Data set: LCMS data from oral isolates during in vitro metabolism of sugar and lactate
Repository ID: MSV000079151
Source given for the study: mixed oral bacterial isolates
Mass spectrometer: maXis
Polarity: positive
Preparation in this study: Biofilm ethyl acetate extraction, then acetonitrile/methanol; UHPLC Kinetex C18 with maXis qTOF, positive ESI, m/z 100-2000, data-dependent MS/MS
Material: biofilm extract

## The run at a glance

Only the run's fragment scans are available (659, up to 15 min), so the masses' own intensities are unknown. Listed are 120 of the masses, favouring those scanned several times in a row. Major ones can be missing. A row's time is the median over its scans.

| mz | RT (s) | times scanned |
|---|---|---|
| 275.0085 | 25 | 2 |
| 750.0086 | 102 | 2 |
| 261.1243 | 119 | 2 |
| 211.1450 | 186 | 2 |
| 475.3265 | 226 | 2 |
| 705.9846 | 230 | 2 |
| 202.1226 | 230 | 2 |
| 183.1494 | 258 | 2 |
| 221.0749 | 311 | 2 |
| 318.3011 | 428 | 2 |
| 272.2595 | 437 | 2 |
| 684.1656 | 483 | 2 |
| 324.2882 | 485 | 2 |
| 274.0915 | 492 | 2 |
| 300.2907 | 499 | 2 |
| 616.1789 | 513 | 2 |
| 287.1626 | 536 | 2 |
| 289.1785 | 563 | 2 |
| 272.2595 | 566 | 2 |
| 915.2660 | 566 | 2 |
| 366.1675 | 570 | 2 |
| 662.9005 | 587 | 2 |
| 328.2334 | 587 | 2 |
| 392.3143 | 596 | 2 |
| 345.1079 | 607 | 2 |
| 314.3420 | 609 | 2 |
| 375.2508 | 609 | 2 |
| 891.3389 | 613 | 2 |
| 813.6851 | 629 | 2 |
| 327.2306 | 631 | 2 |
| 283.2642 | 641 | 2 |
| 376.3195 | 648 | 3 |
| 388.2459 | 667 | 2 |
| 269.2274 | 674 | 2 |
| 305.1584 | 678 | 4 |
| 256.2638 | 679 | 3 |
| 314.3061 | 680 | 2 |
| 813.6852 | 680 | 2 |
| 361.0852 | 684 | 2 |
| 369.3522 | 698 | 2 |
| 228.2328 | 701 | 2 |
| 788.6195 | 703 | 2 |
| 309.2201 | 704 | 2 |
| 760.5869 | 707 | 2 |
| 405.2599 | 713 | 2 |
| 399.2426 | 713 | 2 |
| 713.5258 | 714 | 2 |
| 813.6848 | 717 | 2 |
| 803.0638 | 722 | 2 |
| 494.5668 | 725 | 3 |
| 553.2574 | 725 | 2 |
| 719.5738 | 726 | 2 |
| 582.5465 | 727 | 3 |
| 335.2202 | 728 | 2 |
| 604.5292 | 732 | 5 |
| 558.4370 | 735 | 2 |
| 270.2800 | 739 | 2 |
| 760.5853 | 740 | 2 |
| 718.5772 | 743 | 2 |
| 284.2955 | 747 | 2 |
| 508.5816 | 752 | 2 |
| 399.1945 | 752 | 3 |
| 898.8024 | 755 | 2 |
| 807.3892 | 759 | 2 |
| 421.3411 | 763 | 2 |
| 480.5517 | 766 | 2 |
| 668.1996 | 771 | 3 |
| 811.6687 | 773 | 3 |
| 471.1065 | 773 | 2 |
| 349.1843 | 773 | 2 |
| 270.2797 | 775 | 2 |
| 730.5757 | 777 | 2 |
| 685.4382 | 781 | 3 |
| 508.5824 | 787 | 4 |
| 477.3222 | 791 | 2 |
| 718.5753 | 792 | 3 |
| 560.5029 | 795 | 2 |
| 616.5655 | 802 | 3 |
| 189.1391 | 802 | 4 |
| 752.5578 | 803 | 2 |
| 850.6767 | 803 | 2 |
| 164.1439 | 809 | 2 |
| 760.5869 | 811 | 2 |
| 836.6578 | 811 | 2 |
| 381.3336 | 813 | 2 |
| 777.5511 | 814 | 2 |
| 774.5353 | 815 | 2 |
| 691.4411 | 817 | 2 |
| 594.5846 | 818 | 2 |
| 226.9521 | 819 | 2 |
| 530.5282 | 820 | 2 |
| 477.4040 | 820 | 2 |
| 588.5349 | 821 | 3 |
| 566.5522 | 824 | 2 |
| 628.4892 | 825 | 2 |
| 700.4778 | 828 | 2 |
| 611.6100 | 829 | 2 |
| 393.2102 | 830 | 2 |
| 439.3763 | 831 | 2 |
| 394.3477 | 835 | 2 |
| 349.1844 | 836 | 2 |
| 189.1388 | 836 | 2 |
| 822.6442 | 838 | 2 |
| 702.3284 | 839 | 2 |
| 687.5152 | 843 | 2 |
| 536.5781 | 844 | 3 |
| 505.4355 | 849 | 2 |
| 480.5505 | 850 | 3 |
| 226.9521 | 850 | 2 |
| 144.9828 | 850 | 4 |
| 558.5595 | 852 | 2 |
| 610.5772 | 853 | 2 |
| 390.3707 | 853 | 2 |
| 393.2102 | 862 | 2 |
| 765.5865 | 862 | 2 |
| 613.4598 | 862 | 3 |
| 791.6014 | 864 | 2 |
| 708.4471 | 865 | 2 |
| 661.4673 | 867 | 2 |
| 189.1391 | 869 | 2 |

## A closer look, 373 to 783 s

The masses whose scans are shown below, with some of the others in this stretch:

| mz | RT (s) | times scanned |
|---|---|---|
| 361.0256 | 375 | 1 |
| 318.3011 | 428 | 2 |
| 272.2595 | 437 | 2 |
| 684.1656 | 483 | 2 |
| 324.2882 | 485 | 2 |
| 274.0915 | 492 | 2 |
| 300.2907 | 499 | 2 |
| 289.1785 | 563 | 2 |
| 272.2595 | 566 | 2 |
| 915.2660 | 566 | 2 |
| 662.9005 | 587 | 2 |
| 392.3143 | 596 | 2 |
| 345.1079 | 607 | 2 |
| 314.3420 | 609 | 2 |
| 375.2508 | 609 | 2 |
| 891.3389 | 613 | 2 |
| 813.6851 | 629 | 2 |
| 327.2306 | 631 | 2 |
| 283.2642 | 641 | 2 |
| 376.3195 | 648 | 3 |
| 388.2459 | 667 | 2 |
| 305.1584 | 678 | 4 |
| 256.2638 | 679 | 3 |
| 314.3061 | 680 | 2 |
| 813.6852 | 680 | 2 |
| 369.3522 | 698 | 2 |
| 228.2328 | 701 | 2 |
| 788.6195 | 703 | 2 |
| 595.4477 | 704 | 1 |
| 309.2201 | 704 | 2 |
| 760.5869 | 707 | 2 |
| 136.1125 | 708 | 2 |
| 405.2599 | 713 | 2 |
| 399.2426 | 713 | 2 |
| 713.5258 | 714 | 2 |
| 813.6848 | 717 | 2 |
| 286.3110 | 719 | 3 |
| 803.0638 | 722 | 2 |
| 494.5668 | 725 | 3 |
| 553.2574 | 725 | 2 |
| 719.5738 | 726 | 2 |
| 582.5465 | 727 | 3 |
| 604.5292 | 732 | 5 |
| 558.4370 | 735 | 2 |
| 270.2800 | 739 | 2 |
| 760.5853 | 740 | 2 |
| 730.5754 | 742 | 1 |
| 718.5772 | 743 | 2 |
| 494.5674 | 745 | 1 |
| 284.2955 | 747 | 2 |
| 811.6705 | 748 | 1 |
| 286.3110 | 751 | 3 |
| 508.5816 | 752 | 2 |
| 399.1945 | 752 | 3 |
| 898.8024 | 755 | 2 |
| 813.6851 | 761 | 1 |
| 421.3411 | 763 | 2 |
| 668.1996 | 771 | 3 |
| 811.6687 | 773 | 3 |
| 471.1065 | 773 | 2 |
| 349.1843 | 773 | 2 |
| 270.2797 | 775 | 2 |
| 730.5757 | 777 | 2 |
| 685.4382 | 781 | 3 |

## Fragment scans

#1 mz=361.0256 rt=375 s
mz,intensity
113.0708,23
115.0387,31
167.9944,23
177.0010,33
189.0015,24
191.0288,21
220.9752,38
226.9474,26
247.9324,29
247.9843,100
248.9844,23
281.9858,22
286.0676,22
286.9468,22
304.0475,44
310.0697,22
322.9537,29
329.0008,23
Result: Candidate ion formulas, none certain: C10H15N2NaO7PS+, score 0.09.

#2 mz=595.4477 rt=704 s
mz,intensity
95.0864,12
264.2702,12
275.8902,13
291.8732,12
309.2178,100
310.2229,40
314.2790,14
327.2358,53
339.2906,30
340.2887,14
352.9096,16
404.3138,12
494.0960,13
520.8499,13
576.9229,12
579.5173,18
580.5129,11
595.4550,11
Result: Low-mass fragments fit 95.0864 C7H11+.

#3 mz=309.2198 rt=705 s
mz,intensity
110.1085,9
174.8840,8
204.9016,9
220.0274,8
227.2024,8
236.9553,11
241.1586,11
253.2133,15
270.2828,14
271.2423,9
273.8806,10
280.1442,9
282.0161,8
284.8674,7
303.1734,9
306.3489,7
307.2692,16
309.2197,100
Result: Best ion formula, uncertain: C20H30NaO+. This ion alone may not settle the call.

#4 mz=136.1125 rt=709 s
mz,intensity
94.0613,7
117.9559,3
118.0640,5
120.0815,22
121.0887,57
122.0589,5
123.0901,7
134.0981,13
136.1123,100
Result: Ion formula C9H14N+; adduct and structure open. Likely class: Pyridines and derivatives. A better scan would help confirm this.
Peaks:
- 120.0815 = C8H10N+ (CH4 lost)
- 136.1123 = C9H14N+ (precursor)

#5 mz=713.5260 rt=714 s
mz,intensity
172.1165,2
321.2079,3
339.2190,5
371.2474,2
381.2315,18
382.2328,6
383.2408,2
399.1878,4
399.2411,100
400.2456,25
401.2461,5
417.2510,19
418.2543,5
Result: Candidate ion formulas, none certain: C39H74N2O7P+, score 0.10.

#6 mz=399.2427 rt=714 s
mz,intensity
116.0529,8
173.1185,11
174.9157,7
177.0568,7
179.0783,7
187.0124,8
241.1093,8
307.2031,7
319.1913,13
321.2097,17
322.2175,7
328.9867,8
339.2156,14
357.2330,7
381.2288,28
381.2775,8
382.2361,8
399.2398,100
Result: Candidate ion formulas, none certain: C22H31N4O3+, score 0.09. Neutral losses: H2O to 381.2288, C2H2O to 357.2330.

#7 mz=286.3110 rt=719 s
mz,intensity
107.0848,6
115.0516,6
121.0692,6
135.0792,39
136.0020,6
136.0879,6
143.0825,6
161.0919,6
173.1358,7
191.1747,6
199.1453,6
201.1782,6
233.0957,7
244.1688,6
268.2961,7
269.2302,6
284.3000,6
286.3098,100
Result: Best ion formula, uncertain: C18H40NO+. A better scan would help confirm this.

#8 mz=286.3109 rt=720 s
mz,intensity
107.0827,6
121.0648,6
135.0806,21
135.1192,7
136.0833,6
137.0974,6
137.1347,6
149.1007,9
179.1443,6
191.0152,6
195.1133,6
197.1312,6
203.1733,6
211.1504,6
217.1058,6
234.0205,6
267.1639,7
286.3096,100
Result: Best ion formula, uncertain: C18H40NO+. A better scan would help confirm this.

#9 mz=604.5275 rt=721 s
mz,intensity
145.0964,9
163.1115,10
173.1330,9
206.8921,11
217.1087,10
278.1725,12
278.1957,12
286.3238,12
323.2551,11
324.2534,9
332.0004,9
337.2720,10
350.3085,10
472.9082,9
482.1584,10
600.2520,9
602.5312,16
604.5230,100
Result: Best ion formula, uncertain: C36H71NNaO4+. This ion alone may not settle the call.

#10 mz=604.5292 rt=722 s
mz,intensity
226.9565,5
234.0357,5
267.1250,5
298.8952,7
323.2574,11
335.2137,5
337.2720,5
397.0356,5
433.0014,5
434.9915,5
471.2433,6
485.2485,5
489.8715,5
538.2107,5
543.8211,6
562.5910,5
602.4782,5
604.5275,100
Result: Best ion formula, uncertain: C36H71NNaO4+. This ion alone may not settle the call.

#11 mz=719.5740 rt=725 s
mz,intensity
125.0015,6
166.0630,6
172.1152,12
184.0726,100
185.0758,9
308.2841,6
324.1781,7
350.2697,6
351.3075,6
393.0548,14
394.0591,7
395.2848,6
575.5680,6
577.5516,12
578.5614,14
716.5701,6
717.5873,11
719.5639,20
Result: Best ion formula, uncertain: C39H80N2O7P+.
Peaks:
- 184.0726 = C5H15NO4P+
- 350.2697 = C21H36NO3+
- 351.3075 = C26H39+
- 719.5639 = C39H80N2O7P+ (precursor)

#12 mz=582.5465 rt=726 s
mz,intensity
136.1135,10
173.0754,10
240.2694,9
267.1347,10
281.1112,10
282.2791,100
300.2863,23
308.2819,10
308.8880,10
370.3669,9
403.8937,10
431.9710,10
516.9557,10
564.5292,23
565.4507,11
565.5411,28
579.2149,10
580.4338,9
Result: Likely the lipid Cer 36:1;O3 (C36H71NO4, [M+H]+).
Peaks:
- 136.1135 = C9H14N+
- 240.2694 = C16H34N+
- 282.2791 = C18H36NO+
- 300.2863 = C18H38NO2+
- 370.3669 = C23H48NO2+
- 564.5292 = C36H70NO3+ (H2O lost)

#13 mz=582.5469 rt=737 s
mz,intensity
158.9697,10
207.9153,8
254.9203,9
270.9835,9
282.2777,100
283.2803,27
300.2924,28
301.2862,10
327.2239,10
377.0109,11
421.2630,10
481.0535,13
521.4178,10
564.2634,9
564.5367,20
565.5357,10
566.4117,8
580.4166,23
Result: Likely the lipid Cer 36:1;O3 (C36H71NO4, [M+H]+).
Peaks:
- 282.2777 = C18H36NO+
- 300.2924 = C18H38NO2+
- 301.2862 = C22H37+
- 564.5367 = C36H70NO3+ (H2O lost)

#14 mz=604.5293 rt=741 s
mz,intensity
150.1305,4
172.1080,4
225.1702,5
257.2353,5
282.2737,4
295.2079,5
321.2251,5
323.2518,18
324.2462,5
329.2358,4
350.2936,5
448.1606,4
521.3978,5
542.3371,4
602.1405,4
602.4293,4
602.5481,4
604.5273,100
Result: This mass peaks at the same time as that of scan 12, and together they fit one molecule, C36H71NO4, as [M+H]+ there and [M+Na]+ here. So this ion is probably C36H71NNaO4+.

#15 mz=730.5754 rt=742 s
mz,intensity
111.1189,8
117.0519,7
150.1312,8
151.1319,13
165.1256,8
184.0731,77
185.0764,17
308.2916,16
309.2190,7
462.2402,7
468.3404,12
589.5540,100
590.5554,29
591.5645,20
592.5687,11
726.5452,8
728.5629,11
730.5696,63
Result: Best ion formula, uncertain: C41H81NO7P+. Likely class: Glycerophospholipids.
Peaks:
- 165.1256 = C11H17O+
- 308.2916 = C20H38NO+
- 468.3404 = C23H51NO6P+
- 589.5540 = C39H73O3+
- 592.5687 = C38H74NO3+

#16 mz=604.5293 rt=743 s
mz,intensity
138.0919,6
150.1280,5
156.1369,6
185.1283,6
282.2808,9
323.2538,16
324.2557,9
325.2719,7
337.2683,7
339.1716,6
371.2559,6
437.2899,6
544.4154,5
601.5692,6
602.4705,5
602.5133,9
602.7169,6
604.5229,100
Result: This mass peaks at the same time as that of scan 12, and together they fit one molecule, C36H71NO4, as [M+H]+ there and [M+Na]+ here. That would make the ion C36H71NNaO4+.

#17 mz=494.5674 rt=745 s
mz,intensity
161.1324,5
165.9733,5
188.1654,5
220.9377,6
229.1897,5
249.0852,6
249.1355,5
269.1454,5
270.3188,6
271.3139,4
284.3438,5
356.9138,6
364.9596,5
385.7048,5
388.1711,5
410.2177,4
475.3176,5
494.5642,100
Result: Best ion formula, uncertain: C34H72N+. A better scan would help confirm this.

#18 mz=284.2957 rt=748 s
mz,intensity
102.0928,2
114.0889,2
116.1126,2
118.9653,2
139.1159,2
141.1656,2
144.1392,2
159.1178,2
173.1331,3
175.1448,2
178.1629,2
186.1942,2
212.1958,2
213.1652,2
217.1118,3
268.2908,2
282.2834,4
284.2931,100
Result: Best ion formula, uncertain: C18H38NO+. A better scan would help confirm this.

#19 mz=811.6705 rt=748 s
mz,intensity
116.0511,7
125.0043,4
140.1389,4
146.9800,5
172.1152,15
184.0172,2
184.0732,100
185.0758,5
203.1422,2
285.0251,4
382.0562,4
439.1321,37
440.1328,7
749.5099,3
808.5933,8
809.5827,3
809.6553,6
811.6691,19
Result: Ion C47H92N2O6P+, likely [M+H]+ of C47H91N2O6P; structure open. Likely class: Sphingolipids.
Peaks:
- 116.0511 = C8H6N+
- 811.6691 = C47H92N2O6P+ (precursor)

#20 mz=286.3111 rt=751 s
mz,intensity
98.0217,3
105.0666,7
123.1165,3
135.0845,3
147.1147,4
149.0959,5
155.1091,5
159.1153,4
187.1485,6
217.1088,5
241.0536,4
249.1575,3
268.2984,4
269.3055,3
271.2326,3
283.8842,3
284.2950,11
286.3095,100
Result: Best ion formula, uncertain: C18H40NO+. A better scan would help confirm this.

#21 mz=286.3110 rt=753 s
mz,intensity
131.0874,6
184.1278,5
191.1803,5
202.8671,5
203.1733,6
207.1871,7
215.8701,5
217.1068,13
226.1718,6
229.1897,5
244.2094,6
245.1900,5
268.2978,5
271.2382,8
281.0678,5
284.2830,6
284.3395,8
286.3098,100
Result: Best ion formula, uncertain: C18H40NO+. A better scan would help confirm this.

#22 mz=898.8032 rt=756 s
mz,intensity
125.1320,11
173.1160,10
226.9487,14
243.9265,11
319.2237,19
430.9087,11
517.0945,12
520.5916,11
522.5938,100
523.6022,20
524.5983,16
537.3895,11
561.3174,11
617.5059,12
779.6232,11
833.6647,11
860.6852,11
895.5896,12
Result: Low-mass fragments fit 125.1320 C9H17+.

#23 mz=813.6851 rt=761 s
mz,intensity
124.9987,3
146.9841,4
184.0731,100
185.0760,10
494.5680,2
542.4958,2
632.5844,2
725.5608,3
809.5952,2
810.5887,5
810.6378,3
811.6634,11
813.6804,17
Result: Ion C47H94N2O6P+, likely [M+H]+ of C47H93N2O6P; structure open. Likely class: Sphingolipids.
Peaks:
- 146.9841 = C4H4O4P+
- 813.6804 = C47H94N2O6P+ (precursor)

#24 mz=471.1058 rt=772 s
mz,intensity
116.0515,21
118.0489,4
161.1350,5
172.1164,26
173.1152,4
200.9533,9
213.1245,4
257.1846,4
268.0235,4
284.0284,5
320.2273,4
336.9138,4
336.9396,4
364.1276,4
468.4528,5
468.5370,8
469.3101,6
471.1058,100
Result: Neutral losses: C8H13NO5 to 268.0235. Low-mass fragments fit 118.0489 C4H8NO3+.

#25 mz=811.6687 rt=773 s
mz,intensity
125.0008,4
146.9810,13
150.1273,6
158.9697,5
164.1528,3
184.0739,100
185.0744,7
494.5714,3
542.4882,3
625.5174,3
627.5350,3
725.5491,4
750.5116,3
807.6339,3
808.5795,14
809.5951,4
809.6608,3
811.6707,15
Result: Likely the lipid SM 42:3;O2 (C47H91N2O6P, [M+H]+).
Peaks:
- 125.0008 = C2H6O4P+
- 150.1273 = C10H16N+
- 725.5491 = C41H78N2O6P+ (C6H14 lost)
- 811.6707 = C47H92N2O6P+ (precursor)

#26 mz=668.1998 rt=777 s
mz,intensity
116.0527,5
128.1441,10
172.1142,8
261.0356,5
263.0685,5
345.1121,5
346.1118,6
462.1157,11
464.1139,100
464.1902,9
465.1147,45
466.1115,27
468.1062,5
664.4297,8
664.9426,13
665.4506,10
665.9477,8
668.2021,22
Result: Candidate ion formulas, none certain: C33H34NO14+, score 0.21. Low-mass fragments fit 128.1441 C8H18N+.

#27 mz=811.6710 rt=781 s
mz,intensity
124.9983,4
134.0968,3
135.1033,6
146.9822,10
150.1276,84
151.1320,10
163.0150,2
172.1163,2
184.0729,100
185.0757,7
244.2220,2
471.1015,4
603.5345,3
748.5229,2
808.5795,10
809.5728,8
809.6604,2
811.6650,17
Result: Ion C47H92N2O6P+, likely [M+H]+ of C47H91N2O6P; structure open.
Peaks:
- 146.9822 = C4H4O4P+
- 150.1276 = C10H16N+
- 184.0729 = C5H15NO4P+

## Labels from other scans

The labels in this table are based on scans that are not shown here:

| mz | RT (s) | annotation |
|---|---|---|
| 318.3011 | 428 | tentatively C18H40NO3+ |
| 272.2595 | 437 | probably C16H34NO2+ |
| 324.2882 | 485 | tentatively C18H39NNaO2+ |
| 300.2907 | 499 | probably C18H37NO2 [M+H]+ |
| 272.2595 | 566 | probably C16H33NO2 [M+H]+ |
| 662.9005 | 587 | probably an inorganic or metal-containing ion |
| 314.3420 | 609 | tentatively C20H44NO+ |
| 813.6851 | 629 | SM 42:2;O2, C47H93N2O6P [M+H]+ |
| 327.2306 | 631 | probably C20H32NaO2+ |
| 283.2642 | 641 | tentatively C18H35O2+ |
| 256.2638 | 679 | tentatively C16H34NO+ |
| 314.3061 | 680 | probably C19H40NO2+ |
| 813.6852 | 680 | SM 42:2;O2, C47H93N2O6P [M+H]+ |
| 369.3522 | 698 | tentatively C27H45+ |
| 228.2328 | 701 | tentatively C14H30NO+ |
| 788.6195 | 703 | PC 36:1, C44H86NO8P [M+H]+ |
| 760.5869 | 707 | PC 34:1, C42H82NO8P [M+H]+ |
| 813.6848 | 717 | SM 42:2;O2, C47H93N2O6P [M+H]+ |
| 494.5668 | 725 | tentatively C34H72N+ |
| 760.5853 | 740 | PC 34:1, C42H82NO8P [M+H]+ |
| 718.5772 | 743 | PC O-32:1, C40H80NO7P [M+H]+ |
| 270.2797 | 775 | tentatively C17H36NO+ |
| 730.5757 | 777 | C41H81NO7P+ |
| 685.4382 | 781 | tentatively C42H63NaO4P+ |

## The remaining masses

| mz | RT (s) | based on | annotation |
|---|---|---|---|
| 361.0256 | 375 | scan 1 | unassigned |
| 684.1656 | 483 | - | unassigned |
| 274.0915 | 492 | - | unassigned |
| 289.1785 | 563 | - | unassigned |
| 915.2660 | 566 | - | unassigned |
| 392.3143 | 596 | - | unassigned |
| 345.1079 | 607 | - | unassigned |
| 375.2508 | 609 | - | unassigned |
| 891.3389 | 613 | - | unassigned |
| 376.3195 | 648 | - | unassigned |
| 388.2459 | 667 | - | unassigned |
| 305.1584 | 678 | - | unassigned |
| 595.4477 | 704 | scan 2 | unassigned |
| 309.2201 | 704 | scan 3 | tentatively C20H30NaO+ |
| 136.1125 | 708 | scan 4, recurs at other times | probably C9H14N+ (perhaps background, or a peak's tail) |
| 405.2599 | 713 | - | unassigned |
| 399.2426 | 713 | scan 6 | unassigned |
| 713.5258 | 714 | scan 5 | unassigned |
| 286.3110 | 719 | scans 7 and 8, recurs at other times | tentatively C18H40NO+ (perhaps background, or a peak's tail) |
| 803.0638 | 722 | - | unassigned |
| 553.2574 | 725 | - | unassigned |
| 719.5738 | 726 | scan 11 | tentatively C39H80N2O7P+ |
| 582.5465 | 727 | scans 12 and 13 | likely Cer 36:1;O3, C36H71NO4 [M+H]+ |
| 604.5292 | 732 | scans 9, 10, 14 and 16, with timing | probably [M+Na]+ of the molecule that gives 582.5465 (likely Cer 36:1;O3) |
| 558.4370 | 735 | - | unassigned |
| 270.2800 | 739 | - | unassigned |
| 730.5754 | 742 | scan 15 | tentatively C41H81NO7P+ |
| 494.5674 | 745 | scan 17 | tentatively C34H72N+ |
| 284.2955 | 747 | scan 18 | tentatively C18H38NO+ |
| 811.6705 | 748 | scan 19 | probably C47H91N2O6P [M+H]+ |
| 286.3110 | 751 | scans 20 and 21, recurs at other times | tentatively C18H40NO+ (perhaps background, or a peak's tail) |
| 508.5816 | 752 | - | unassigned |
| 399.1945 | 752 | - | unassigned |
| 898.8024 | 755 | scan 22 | unassigned |
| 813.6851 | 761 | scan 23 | probably C47H93N2O6P [M+H]+ |
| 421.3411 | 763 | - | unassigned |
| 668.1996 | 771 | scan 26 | unassigned |
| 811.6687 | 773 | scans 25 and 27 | likely SM 42:3;O2, C47H91N2O6P [M+H]+ |
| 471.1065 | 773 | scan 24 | unassigned |
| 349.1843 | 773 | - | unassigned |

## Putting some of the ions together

- At 727 s, 2 masses probably come from one molecule, likely Cer 36:1;O3 (C36H71NO4): 582.5465 [M+H]+ and 604.5292 [M+Na]+.